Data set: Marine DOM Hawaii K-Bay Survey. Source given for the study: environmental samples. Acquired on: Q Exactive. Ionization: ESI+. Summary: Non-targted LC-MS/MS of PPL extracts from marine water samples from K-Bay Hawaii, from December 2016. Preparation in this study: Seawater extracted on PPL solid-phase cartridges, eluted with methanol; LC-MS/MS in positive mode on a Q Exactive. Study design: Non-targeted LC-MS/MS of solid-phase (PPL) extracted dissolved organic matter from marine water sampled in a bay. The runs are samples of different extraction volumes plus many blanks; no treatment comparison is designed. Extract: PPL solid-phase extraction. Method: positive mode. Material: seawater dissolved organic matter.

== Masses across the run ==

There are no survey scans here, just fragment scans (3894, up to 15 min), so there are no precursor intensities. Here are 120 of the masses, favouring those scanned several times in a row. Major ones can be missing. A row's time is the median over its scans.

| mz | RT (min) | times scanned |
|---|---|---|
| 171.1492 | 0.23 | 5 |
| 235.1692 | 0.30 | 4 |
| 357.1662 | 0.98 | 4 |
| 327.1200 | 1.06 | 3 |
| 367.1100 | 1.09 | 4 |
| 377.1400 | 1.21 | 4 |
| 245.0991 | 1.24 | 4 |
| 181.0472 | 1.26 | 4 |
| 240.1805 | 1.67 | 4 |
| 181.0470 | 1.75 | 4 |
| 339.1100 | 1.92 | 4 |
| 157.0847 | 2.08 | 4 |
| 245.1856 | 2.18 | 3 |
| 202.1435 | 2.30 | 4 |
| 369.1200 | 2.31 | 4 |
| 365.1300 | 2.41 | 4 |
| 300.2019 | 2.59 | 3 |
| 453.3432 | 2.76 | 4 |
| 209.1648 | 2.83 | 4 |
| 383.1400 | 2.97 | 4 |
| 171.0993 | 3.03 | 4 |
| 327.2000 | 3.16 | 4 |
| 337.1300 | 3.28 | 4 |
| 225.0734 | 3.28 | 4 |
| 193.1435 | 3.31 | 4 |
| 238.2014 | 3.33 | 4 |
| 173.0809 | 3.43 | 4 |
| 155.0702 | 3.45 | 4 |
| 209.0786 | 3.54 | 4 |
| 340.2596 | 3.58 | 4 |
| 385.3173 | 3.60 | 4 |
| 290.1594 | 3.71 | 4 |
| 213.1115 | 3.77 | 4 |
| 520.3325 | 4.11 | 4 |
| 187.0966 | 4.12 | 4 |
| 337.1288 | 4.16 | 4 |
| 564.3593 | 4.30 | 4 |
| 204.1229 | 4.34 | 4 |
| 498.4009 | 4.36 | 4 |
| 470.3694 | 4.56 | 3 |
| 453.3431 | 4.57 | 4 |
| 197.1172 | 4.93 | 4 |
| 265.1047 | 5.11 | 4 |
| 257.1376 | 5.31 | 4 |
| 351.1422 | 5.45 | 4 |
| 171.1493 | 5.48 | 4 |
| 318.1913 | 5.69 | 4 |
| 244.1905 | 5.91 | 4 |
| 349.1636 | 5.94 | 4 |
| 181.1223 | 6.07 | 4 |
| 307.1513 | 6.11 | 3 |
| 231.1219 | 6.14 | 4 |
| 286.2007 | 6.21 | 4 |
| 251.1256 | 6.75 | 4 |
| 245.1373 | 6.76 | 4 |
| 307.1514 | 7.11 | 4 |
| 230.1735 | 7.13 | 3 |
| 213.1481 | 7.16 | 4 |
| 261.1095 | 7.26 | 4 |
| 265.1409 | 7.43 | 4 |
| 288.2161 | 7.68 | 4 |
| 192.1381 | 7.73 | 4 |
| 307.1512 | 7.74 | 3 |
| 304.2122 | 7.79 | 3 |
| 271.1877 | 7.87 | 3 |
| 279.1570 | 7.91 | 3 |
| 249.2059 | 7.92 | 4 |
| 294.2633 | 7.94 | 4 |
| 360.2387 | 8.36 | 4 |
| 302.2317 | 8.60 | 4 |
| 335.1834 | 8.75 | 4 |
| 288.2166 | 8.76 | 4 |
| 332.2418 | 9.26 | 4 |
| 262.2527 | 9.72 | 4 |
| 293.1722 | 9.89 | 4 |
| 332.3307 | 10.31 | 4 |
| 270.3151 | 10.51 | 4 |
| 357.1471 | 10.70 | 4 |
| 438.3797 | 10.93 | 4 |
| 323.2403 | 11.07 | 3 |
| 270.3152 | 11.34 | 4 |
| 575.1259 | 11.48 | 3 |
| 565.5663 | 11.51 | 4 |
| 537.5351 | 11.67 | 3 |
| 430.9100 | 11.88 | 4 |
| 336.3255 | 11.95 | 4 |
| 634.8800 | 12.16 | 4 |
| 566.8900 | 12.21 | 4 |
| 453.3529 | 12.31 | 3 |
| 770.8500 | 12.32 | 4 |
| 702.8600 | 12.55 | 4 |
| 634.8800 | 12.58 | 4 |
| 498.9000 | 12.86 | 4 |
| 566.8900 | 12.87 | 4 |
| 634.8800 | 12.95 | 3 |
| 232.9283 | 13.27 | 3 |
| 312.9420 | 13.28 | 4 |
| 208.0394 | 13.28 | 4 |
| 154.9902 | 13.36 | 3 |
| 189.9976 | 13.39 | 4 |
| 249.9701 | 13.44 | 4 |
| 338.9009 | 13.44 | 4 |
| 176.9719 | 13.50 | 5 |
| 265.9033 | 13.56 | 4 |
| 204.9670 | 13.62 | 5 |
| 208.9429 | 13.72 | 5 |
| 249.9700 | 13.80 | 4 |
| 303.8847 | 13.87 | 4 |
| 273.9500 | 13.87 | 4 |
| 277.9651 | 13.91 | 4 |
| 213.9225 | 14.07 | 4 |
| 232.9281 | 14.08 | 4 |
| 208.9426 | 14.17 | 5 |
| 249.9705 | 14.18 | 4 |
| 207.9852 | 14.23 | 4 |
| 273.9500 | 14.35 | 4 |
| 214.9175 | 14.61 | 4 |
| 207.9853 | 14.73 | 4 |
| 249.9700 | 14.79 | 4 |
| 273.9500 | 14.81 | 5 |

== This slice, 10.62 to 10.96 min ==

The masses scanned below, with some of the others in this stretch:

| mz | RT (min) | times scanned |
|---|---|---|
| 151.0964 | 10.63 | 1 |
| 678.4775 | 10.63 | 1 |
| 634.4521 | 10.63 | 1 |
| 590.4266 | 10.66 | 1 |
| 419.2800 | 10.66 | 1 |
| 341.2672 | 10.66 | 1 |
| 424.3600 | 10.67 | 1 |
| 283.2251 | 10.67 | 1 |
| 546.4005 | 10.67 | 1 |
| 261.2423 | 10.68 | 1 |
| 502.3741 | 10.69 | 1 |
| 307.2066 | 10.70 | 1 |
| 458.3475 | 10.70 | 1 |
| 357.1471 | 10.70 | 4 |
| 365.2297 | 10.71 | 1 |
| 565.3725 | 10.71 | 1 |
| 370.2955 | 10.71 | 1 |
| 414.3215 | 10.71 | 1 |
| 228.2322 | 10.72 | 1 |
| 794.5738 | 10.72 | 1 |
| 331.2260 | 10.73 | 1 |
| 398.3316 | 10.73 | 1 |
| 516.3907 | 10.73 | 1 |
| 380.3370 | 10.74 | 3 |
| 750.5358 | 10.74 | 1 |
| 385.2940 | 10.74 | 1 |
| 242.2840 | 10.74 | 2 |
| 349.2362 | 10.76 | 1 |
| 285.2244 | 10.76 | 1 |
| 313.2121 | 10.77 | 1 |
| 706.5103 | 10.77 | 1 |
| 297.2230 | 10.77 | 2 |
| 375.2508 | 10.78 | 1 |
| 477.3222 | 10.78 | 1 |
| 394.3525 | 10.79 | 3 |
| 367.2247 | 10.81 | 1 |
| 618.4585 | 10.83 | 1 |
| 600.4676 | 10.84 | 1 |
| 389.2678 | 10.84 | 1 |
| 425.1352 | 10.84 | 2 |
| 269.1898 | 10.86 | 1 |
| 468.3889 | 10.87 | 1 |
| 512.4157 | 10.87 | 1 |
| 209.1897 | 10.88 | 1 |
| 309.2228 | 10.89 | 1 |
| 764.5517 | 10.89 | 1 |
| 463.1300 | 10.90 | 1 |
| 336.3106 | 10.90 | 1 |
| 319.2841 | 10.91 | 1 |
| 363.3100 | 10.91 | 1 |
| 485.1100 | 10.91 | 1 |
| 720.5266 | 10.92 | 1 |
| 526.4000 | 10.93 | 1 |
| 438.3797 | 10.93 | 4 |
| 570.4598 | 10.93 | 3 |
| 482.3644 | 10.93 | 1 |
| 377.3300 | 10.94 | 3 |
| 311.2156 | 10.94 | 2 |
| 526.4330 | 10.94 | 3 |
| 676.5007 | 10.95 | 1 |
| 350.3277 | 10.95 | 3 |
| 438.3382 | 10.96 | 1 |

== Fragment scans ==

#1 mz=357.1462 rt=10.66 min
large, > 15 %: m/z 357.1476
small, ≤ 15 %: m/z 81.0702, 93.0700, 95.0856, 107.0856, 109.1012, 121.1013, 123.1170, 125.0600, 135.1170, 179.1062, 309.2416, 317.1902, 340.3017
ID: Fragments with one fitting formula: 135.1170 C10H15+, 125.0600 C7H9O2+, 123.1170 C9H15+, 121.1013 C9H13+, 109.1012 C8H13+, 107.0856 C8H11+, 95.0856 C7H11+, 93.0700 C7H9+, 81.0702 C6H9+.

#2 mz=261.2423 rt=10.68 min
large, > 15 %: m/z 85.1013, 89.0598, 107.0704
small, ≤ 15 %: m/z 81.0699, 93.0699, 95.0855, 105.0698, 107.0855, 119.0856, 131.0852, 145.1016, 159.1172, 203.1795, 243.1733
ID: [M+H]+ of C15H32O3; a weak lead is 2-(2-undecoxyethoxy)ethanol, CCCCCCCCCCCOCCOCCO or something close to it.
Candidates for C15H32O3 [M+H]+, with the chance of each: 2-(2-undecoxyethoxy)ethanol, CCCCCCCCCCCOCCOCCO, p=24%; something else, p=76%
Peak formulas, by exact mass: 107.0855 C8H11+; 107.0704 C4H11O3+; 95.0855 C7H11+; 93.0699 C7H9+; 85.1013 C6H13+; 81.0699 C6H9+

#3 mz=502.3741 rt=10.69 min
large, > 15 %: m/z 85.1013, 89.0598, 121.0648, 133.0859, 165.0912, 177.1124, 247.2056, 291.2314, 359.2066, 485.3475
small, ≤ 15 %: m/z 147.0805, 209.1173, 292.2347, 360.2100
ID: Ion C27H52NO7+, likely [M+NH4]+ of C27H48O7; structure open. Likely class: Benzene and substituted derivatives.
Candidates for C27H48O7 [M+NH4]+, with the chance of each: CCCCCCC(C)(C)c1ccc(OCCOCCOCCOCCOCCOCCO)cc1, p=21%; CCCCCCCCCc1ccc(OCCOCCOCCOCCOCCOCCO)cc1, p=14%; something else, p=65%
Peak formulas, by exact mass: 485.3475 C27H49O7+ loss of NH3; 359.2066 C18H31O7+; 247.2056 C17H27O+; 209.1173 C12H17O3+; 165.0912 C10H13O2+; 147.0805 C10H11O+; 121.0648 C8H9O+; 85.1013 C6H13+

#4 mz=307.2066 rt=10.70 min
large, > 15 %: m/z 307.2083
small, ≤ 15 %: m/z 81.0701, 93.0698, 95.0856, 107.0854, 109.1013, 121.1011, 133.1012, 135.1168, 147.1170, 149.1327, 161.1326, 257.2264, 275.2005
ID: Ion C17H32NaOS+, likely [M+Na]+ of C17H32OS; structure open. This ion alone may not settle the call.
Peak formulas, by exact mass: 307.2083 precursor; 161.1326 C12H17+; 149.1327 C11H17+; 147.1170 C11H15+; 135.1168 C10H15+; 133.1012 C10H13+; 121.1011 C9H13+; 109.1013 C8H13+; 107.0854 C8H11+; 95.0856 C7H11+; 93.0698 C7H9+; 81.0701 C6H9+

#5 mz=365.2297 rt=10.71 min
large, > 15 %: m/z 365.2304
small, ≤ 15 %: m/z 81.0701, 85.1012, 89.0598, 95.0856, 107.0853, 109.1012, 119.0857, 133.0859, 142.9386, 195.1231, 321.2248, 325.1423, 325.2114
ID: Fragments with one fitting formula: 119.0857 C9H11+, 109.1012 C8H13+, 107.0853 C8H11+, 95.0856 C7H11+, 89.0598 C4H9O2+, 85.1012 C6H13+, 81.0701 C6H9+. Often a marker: 89.0598 (polyethylene glycol unit); isomers are possible.

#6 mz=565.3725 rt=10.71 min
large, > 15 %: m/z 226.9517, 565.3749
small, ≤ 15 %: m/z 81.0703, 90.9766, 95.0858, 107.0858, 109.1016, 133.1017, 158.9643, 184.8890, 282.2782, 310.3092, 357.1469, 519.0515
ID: Tentative composition C30H54NaO8+. This ion alone may not settle the call.

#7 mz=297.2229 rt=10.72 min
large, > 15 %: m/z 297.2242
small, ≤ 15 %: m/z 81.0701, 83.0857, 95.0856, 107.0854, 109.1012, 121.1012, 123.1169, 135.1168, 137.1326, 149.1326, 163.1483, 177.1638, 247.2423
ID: Fragments with one fitting formula: 163.1483 C12H19+, 149.1326 C11H17+, 137.1326 C10H17+, 135.1168 C10H15+, 123.1169 C9H15+, 121.1012 C9H13+, 109.1012 C8H13+, 107.0854 C8H11+, 95.0856 C7H11+, 83.0857 C6H11+, 81.0701 C6H9+. Ranked ion formulas (unconfirmed): C21H29O+ 0.16. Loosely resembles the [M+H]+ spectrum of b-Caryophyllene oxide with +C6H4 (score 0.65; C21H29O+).

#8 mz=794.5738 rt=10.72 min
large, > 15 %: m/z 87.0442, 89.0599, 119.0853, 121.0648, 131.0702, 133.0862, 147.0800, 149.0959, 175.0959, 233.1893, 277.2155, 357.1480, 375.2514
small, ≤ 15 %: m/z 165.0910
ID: Fragments with one fitting formula: 133.0862 C6H13O3+, 119.0853 C9H11+, 89.0599 C4H9O2+, 87.0442 C4H7O2+. Often a marker: 133.0862 (polyethylene glycol unit), 89.0599 (polyethylene glycol unit); isomers are possible.

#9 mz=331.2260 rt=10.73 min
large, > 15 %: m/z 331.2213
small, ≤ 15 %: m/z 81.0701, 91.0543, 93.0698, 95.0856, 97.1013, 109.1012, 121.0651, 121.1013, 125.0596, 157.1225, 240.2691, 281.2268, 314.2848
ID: Fragments with one fitting formula: 121.1013 C9H13+, 121.0651 C8H9O+, 109.1012 C8H13+, 97.1013 C7H13+, 95.0856 C7H11+, 93.0698 C7H9+, 91.0543 C7H7+, 81.0701 C6H9+. Often a marker: 91.0543 (benzyl or tropylium); isomers are possible.

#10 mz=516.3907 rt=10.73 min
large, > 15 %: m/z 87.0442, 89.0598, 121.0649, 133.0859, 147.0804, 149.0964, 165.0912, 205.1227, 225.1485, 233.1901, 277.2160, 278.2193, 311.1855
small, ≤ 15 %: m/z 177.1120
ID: Ion C28H54NO7+, likely [M+NH4]+ of C28H50O7; structure open.
Candidates for C28H50O7 [M+NH4]+, with the chance of each: CCOCCOCCOCCOCCOCCOCCOc1ccc(C(C)(C)CC(C)(C)C)cc1 (in silico), p=7%; CCCCCCCCCCc1ccc(OCCOCCOCCOCCOCCOCCO)cc1, p=4%; something else, p=89%
Peak formulas, by exact mass: 277.2160 C18H29O2+; 233.1901 C16H25O+; 225.1485 C13H21O3+; 205.1227 C13H17O2+; 165.0912 C10H13O2+; 149.0964 C10H13O+; 147.0804 C10H11O+; 121.0649 C8H9O+; 87.0442 C4H7O2+

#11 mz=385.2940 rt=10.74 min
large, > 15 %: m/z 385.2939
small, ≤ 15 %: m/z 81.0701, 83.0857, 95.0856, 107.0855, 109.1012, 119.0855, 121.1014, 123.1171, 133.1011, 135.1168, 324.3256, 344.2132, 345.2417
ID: Composition C20H42NaO5+; not identified further. Likely class: Organooxygen compounds. This ion alone may not settle the call.
Peak formulas, by exact mass: 385.2939 precursor; 135.1168 C10H15+; 133.1011 C10H13+; 123.1171 C9H15+; 121.1014 C9H13+; 119.0855 C9H11+; 109.1012 C8H13+; 107.0855 C8H11+; 95.0856 C7H11+; 83.0857 C6H11+; 81.0701 C6H9+

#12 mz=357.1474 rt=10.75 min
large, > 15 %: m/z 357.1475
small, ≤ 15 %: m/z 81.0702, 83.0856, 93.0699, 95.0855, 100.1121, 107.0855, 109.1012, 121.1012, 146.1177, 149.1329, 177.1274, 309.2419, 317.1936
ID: Fragments with one fitting formula: 149.1329 C11H17+, 121.1012 C9H13+, 109.1012 C8H13+, 107.0855 C8H11+, 100.1121 C6H14N+, 95.0855 C7H11+, 93.0699 C7H9+, 83.0856 C6H11+, 81.0702 C6H9+.

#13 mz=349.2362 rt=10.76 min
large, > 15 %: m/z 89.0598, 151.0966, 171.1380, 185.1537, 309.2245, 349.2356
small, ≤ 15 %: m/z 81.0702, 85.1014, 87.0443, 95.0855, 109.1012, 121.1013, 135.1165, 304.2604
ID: Tentative composition C21H33O4+.
Peak formulas, by exact mass: 349.2356 precursor; 185.1537 C11H21O2+; 171.1380 C10H19O2+; 151.0966 C6H15O4+; 135.1165 C10H15+; 121.1013 C9H13+; 109.1012 C8H13+; 95.0855 C7H11+; 87.0443 C4H7O2+; 85.1014 C6H13+; 81.0702 C6H9+

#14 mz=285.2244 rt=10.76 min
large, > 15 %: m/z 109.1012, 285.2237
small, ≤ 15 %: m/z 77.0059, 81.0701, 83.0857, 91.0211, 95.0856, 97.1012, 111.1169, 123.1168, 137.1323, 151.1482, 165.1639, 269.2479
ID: Comes out with scan 4, and together they fit one molecule, C17H32OS, as [M+Na]+ there and [M+H]+ here. That would make the ion C17H33OS+.
Peak formulas, by exact mass: 285.2237 precursor; 165.1639 C12H21+; 151.1482 C11H19+; 137.1323 C10H17+; 123.1168 C9H15+; 111.1169 C8H15+; 109.1012 C8H13+; 97.1012 C7H13+; 95.0856 C7H11+; 91.0211 C3H7OS+; 83.0857 C6H11+; 81.0701 C6H9+; 77.0059 C2H5OS+

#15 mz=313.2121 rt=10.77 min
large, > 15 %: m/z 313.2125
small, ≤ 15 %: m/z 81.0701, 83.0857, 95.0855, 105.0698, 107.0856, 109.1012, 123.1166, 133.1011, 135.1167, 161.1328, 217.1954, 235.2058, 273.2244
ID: Tentative composition C19H30NaO2+. This ion alone may not settle the call.
Peak formulas, by exact mass: 313.2125 precursor; 235.2058 C16H27O+ loss of C3H3NaO; 217.1954 C16H25+ loss of C3H5NaO2; 161.1328 C12H17+; 135.1167 C10H15+; 133.1011 C10H13+; 123.1166 C9H15+; 109.1012 C8H13+; 107.0856 C8H11+; 105.0698 C8H9+; 95.0855 C7H11+; 83.0857 C6H11+; 81.0701 C6H9+

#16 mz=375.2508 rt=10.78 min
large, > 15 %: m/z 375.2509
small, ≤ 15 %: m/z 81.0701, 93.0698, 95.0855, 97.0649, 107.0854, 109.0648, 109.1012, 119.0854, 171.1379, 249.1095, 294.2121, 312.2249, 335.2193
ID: Tentative composition C21H36NaO4+. This scan alone may not settle the call.
Peak formulas, by exact mass: 375.2509 precursor; 335.2193 C18H32NaO4+ loss of C3H4; 249.1095 C12H18NaO4+; 171.1379 C10H19O2+; 119.0854 C9H11+; 109.1012 C8H13+; 109.0648 C7H9O+; 107.0854 C8H11+; 97.0649 C6H9O+; 95.0855 C7H11+; 93.0698 C7H9+; 81.0701 C6H9+

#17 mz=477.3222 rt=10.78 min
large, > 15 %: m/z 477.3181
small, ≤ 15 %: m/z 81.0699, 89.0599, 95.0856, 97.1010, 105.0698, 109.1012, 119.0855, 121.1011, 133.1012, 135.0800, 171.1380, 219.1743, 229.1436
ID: Fragments with one fitting formula: 133.1012 C10H13+, 121.1011 C9H13+, 119.0855 C9H11+, 109.1012 C8H13+, 105.0698 C8H9+, 97.1010 C7H13+, 95.0856 C7H11+, 89.0599 C4H9O2+, 81.0699 C6H9+. Often a marker: 89.0599 (polyethylene glycol unit); isomers are possible. Ranked ion formulas (unconfirmed): C28H45O6+ 0.49.

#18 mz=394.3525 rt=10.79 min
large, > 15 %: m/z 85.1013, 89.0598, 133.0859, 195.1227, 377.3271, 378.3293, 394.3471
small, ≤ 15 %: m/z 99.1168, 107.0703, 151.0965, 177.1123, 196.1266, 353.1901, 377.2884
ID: Precursor loses NH3 to 377.3271. Fragments with one fitting formula: 107.0703 C4H11O3+, 99.1168 C7H15+, 89.0598 C4H9O2+, 85.1013 C6H13+. Often a marker: 89.0598 (polyethylene glycol unit); isomers are possible.

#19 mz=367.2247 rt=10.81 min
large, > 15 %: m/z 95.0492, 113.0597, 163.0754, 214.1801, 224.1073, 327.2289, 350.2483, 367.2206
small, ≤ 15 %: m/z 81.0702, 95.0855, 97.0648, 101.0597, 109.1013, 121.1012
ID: Fragments with one fitting formula: 121.1012 C9H13+, 109.1013 C8H13+, 95.0855 C7H11+, 81.0702 C6H9+.

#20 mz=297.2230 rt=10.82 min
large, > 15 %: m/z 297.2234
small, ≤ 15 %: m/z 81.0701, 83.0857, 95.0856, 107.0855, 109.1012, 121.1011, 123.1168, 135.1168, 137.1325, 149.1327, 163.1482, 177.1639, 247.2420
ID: Fragments with one fitting formula: 163.1482 C12H19+, 149.1327 C11H17+, 137.1325 C10H17+, 135.1168 C10H15+, 123.1168 C9H15+, 121.1011 C9H13+, 109.1012 C8H13+, 107.0855 C8H11+, 95.0856 C7H11+, 83.0857 C6H11+, 81.0701 C6H9+.

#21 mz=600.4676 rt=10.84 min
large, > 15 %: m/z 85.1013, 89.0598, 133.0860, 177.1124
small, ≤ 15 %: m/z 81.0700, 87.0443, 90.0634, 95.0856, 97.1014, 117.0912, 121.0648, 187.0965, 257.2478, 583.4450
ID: Ion C30H66NO10+, likely [M+NH4]+ of C30H62O10; structure open. Likely class: Organooxygen compounds.
Candidates for C30H62O10 [M+NH4]+, with the chance of each: CCCCCCCCCCOCC(C)OCC(C)OCCOCCOCCOCCOCCOCCOCCO, p=51%; Polidocanol, CCCCCCCCCCCCOCCOCCOCCOCCOCCOCCOCCOCCOCCO, p=3%; something else, p=46%
Peak formulas, by exact mass: 583.4450 C30H63O10+ loss of NH3; 257.2478 C16H33O2+; 187.0965 C9H15O4+; 177.1124 C8H17O4+; 133.0860 C6H13O3+; 117.0912 C6H13O2+; 97.1014 C7H13+; 95.0856 C7H11+; 89.0598 C4H9O2+; 87.0443 C4H7O2+; 85.1013 C6H13+; 81.0700 C6H9+

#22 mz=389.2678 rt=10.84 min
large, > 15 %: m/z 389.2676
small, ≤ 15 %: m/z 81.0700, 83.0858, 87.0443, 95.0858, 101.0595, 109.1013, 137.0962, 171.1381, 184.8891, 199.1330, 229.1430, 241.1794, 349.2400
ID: Fragments with one fitting formula: 109.1013 C8H13+, 95.0858 C7H11+, 87.0443 C4H7O2+, 83.0858 C6H11+, 81.0700 C6H9+.

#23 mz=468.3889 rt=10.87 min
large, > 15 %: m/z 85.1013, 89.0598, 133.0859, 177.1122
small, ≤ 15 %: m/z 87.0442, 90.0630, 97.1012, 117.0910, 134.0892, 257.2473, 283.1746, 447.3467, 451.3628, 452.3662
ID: Ion C24H54NO7+, likely [M+NH4]+ of C24H50O7; structure open. Likely class: Organooxygen compounds.
Candidates for C24H50O7 [M+NH4]+, with the chance of each: Hexaethylene glycol monododecyl ether, CCCCCCCCCCCCOCCOCCOCCOCCOCCOCCO, p=38%; CCCCCCCCCCC(C)OCCOCCOCCOCCOCCOCCO (in silico), p=5%; something else, p=57%
Peak formulas, by exact mass: 451.3628 C24H51O7+ loss of NH3; 283.1746 C12H27O7+; 257.2473 C16H33O2+; 85.1013 C6H13+

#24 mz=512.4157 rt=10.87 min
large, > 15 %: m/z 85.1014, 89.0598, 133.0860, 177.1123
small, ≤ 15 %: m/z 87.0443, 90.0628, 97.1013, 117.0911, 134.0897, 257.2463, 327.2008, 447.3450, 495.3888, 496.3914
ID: Likely Dodecylheptaglycol, CCCCCCCCCCCCOCCOCCOCCOCCOCCOCCOCCO or a close isomer (C26H54O8, [M+NH4]+). Likely class: Organooxygen compounds.
Peak formulas, by exact mass: 495.3888 C26H55O8+ loss of NH3; 327.2008 C14H31O8+; 257.2463 C16H33O2+; 177.1123 C8H17O4+; 133.0860 C6H13O3+; 117.0911 C6H13O2+; 89.0598 C4H9O2+; 87.0443 C4H7O2+; 85.1014 C6H13+

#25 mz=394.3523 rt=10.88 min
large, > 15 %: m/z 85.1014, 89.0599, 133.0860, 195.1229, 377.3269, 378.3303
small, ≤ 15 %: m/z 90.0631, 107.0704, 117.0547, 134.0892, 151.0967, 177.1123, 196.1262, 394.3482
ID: Ion C21H48NO5+, likely [M+NH4]+ of C21H44O5; structure open. Likely class: Organooxygen compounds.
Peak formulas, by exact mass: 377.3269 C21H45O5+ loss of NH3; 195.1229 C8H19O5+; 151.0967 C6H15O4+; 117.0547 C5H9O3+; 107.0704 C4H11O3+; 85.1014 C6H13+

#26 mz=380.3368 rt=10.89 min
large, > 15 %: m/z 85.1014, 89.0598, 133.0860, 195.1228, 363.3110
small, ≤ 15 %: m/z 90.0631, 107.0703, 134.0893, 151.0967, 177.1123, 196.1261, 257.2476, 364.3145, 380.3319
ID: Likely 3,6,9,12-Tetraoxatetracosan-1-ol, CCCCCCCCCCCCOCCOCCOCCOCCO or a close isomer (C20H42O5, [M+NH4]+). Likely class: Organooxygen compounds.
Peak formulas, by exact mass: 363.3110 C20H43O5+ loss of NH3; 195.1228 C8H19O5+; 151.0967 C6H15O4+; 107.0703 C4H11O3+; 85.1014 C6H13+

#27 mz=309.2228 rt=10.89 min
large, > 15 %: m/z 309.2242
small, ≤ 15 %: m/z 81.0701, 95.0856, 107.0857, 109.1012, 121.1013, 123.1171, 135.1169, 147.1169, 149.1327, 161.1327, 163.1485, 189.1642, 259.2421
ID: Tentative composition C19H33OS+.
Peak formulas, by exact mass: 309.2242 precursor; 259.2421 C19H31+ loss of H2OS; 189.1642 C14H21+; 163.1485 C12H19+; 161.1327 C12H17+; 149.1327 C11H17+; 147.1169 C11H15+; 135.1169 C10H15+; 123.1171 C9H15+; 121.1013 C9H13+; 109.1012 C8H13+; 107.0857 C8H11+; 95.0856 C7H11+; 81.0701 C6H9+

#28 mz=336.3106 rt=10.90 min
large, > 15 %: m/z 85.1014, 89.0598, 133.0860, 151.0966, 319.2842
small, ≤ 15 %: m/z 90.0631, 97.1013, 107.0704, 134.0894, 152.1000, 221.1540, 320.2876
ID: Likely Triethylene Glycol Monododecyl Ether, CCCCCCCCCCCCOCCOCCOCCO or a close isomer (C18H38O4, [M+NH4]+). Likely class: Organooxygen compounds.
Peak formulas, by exact mass: 319.2842 C18H39O4+ loss of NH3; 151.0966 C6H15O4+; 107.0704 C4H11O3+; 85.1014 C6H13+

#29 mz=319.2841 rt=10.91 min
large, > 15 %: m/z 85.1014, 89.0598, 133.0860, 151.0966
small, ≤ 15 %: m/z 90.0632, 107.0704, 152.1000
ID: Appears at about the same time as scan 28, and together they fit one molecule, C18H38O4, as [M+NH4]+ there and [M+H]+ here. [M+H]+ of C18H38O4. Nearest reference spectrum Triethylene Glycol Monododecyl Ether, CCCCCCCCCCCCOCCOCCOCCO; the fit is partial, so an isomer is as likely. Branching and double-bond position are not determined by this spectrum.
Peak formulas, by exact mass: 151.0966 C6H15O4+; 107.0704 C4H11O3+; 85.1014 C6H13+

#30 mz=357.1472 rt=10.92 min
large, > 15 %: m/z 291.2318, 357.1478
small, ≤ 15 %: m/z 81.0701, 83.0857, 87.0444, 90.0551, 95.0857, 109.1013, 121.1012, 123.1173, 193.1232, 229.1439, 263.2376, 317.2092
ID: Fragments with one fitting formula: 123.1173 C9H15+, 121.1012 C9H13+, 109.1013 C8H13+, 95.0857 C7H11+, 90.0551 C3H8NO2+, 87.0444 C4H7O2+, 83.0857 C6H11+, 81.0701 C6H9+.

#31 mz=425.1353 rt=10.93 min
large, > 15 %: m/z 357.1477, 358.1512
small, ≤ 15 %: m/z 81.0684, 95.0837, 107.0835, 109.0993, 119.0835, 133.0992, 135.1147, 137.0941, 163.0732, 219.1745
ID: Ranked ion formulas (unconfirmed): C17H26N2NaO7S+ 0.08.

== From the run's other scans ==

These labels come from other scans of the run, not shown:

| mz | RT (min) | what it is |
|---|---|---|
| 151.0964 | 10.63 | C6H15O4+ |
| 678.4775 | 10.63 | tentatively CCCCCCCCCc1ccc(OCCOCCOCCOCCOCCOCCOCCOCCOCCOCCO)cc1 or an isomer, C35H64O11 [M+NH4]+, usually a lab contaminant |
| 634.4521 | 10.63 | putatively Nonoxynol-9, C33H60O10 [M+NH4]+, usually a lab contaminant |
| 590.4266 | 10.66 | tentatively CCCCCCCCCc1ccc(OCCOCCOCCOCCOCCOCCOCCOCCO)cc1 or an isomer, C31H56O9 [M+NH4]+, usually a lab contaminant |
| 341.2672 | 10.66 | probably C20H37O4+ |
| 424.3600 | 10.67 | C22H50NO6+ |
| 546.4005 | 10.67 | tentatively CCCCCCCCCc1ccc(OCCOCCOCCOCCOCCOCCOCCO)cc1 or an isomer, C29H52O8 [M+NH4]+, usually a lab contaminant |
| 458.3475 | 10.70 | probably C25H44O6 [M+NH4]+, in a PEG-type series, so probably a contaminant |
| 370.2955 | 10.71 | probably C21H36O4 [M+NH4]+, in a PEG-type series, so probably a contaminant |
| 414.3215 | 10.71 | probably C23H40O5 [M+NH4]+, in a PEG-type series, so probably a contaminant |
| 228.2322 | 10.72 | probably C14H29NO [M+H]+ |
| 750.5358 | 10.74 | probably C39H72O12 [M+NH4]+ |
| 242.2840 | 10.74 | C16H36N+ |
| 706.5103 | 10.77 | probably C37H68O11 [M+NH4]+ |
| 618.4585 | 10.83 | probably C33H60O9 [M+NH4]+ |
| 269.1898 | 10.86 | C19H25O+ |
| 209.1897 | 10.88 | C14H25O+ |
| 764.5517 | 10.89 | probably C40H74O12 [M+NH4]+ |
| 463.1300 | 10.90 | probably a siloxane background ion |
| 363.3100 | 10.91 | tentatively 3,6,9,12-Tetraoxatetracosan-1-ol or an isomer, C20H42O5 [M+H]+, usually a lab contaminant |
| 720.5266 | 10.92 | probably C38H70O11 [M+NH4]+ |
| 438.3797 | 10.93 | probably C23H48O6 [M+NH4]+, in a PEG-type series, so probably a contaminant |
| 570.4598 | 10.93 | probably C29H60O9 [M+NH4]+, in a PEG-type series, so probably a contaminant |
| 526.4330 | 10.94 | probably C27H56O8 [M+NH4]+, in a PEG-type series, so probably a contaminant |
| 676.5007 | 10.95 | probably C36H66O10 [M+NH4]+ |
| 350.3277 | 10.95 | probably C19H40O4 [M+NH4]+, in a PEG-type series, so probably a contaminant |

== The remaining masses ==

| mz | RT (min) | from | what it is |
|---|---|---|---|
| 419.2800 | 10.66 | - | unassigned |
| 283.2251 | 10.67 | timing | probably [M+Na]+ of the molecule that gives 261.2423 (tentatively 2-(2-undecoxyethoxy)ethanol or an isomer), usually a lab contaminant |
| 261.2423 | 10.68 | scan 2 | tentatively 2-(2-undecoxyethoxy)ethanol or an isomer, C15H32O3 [M+H]+, usually a lab contaminant |
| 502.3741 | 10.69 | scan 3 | probably C27H48O7 [M+NH4]+, in a PEG-type series, so probably a contaminant |
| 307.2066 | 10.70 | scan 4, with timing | probably [M+Na]+ of the molecule that gives 285.2244 (C17H32OS) |
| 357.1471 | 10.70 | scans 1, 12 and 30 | unassigned |
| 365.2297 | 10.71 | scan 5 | unassigned |
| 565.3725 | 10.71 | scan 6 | tentatively C30H54NaO8+ |
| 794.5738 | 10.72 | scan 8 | unassigned |
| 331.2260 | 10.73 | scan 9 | unassigned |
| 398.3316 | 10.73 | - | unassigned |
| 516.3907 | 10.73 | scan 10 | probably C28H50O7 [M+NH4]+ |
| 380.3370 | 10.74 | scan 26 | likely 3,6,9,12-Tetraoxatetracosan-1-ol or an isomer, C20H42O5 [M+NH4]+, usually a lab contaminant |
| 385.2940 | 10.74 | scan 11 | probably C20H42NaO5+ |
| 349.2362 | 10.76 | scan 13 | tentatively C21H33O4+ |
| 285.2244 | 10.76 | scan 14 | probably C17H32OS [M+H]+ |
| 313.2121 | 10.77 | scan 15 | tentatively C19H30NaO2+ |
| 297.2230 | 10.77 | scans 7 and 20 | unassigned |
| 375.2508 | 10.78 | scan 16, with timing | probably [M+Na]+ of the molecule that gives 370.2955 (C21H36O4), in a PEG-type series, so probably a contaminant |
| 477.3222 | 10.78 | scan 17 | unassigned |
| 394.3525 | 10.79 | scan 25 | probably C21H44O5 [M+NH4]+, in a PEG-type series, so probably a contaminant |
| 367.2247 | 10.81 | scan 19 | unassigned |
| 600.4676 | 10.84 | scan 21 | probably C30H62O10 [M+NH4]+ |
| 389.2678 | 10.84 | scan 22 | unassigned |
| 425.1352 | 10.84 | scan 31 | unassigned |
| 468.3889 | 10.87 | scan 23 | probably C24H50O7 [M+NH4]+ |
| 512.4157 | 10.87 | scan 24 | likely Dodecylheptaglycol or an isomer, C26H54O8 [M+NH4]+, usually a lab contaminant |
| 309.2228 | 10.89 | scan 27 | tentatively C19H33OS+ |
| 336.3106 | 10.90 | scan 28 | likely Triethylene Glycol Monododecyl Ether or an isomer, C18H38O4 [M+NH4]+, usually a lab contaminant |
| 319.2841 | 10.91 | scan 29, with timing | probably [M+H]+ of the molecule that gives 336.3106 (likely Triethylene Glycol Monododecyl Ether or an isomer), usually a lab contaminant |
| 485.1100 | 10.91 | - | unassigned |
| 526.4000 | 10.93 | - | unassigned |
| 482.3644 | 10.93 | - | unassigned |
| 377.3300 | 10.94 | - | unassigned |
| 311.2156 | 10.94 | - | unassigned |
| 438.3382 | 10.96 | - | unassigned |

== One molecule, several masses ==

- At 10.68 min, 2 masses probably come from one molecule, tentatively 2-(2-undecoxyethoxy)ethanol or an isomer (C15H32O3), usually a lab contaminant: 261.2423 [M+H]+ and 283.2251 [M+Na]+.
- At 10.71 min, 2 masses probably come from one molecule, C21H36O4, in a PEG-type series, so probably a contaminant: 370.2955 [M+NH4]+ and 375.2508 [M+Na]+.
- At 10.76 min, 2 masses probably come from one molecule, C17H32OS: 285.2244 [M+H]+ and 307.2066 [M+Na]+.
- At 10.90 min, 2 masses probably come from one molecule, likely Triethylene Glycol Monododecyl Ether or an isomer (C18H38O4), usually a lab contaminant: 336.3106 [M+NH4]+ and 319.2841 [M+H]+.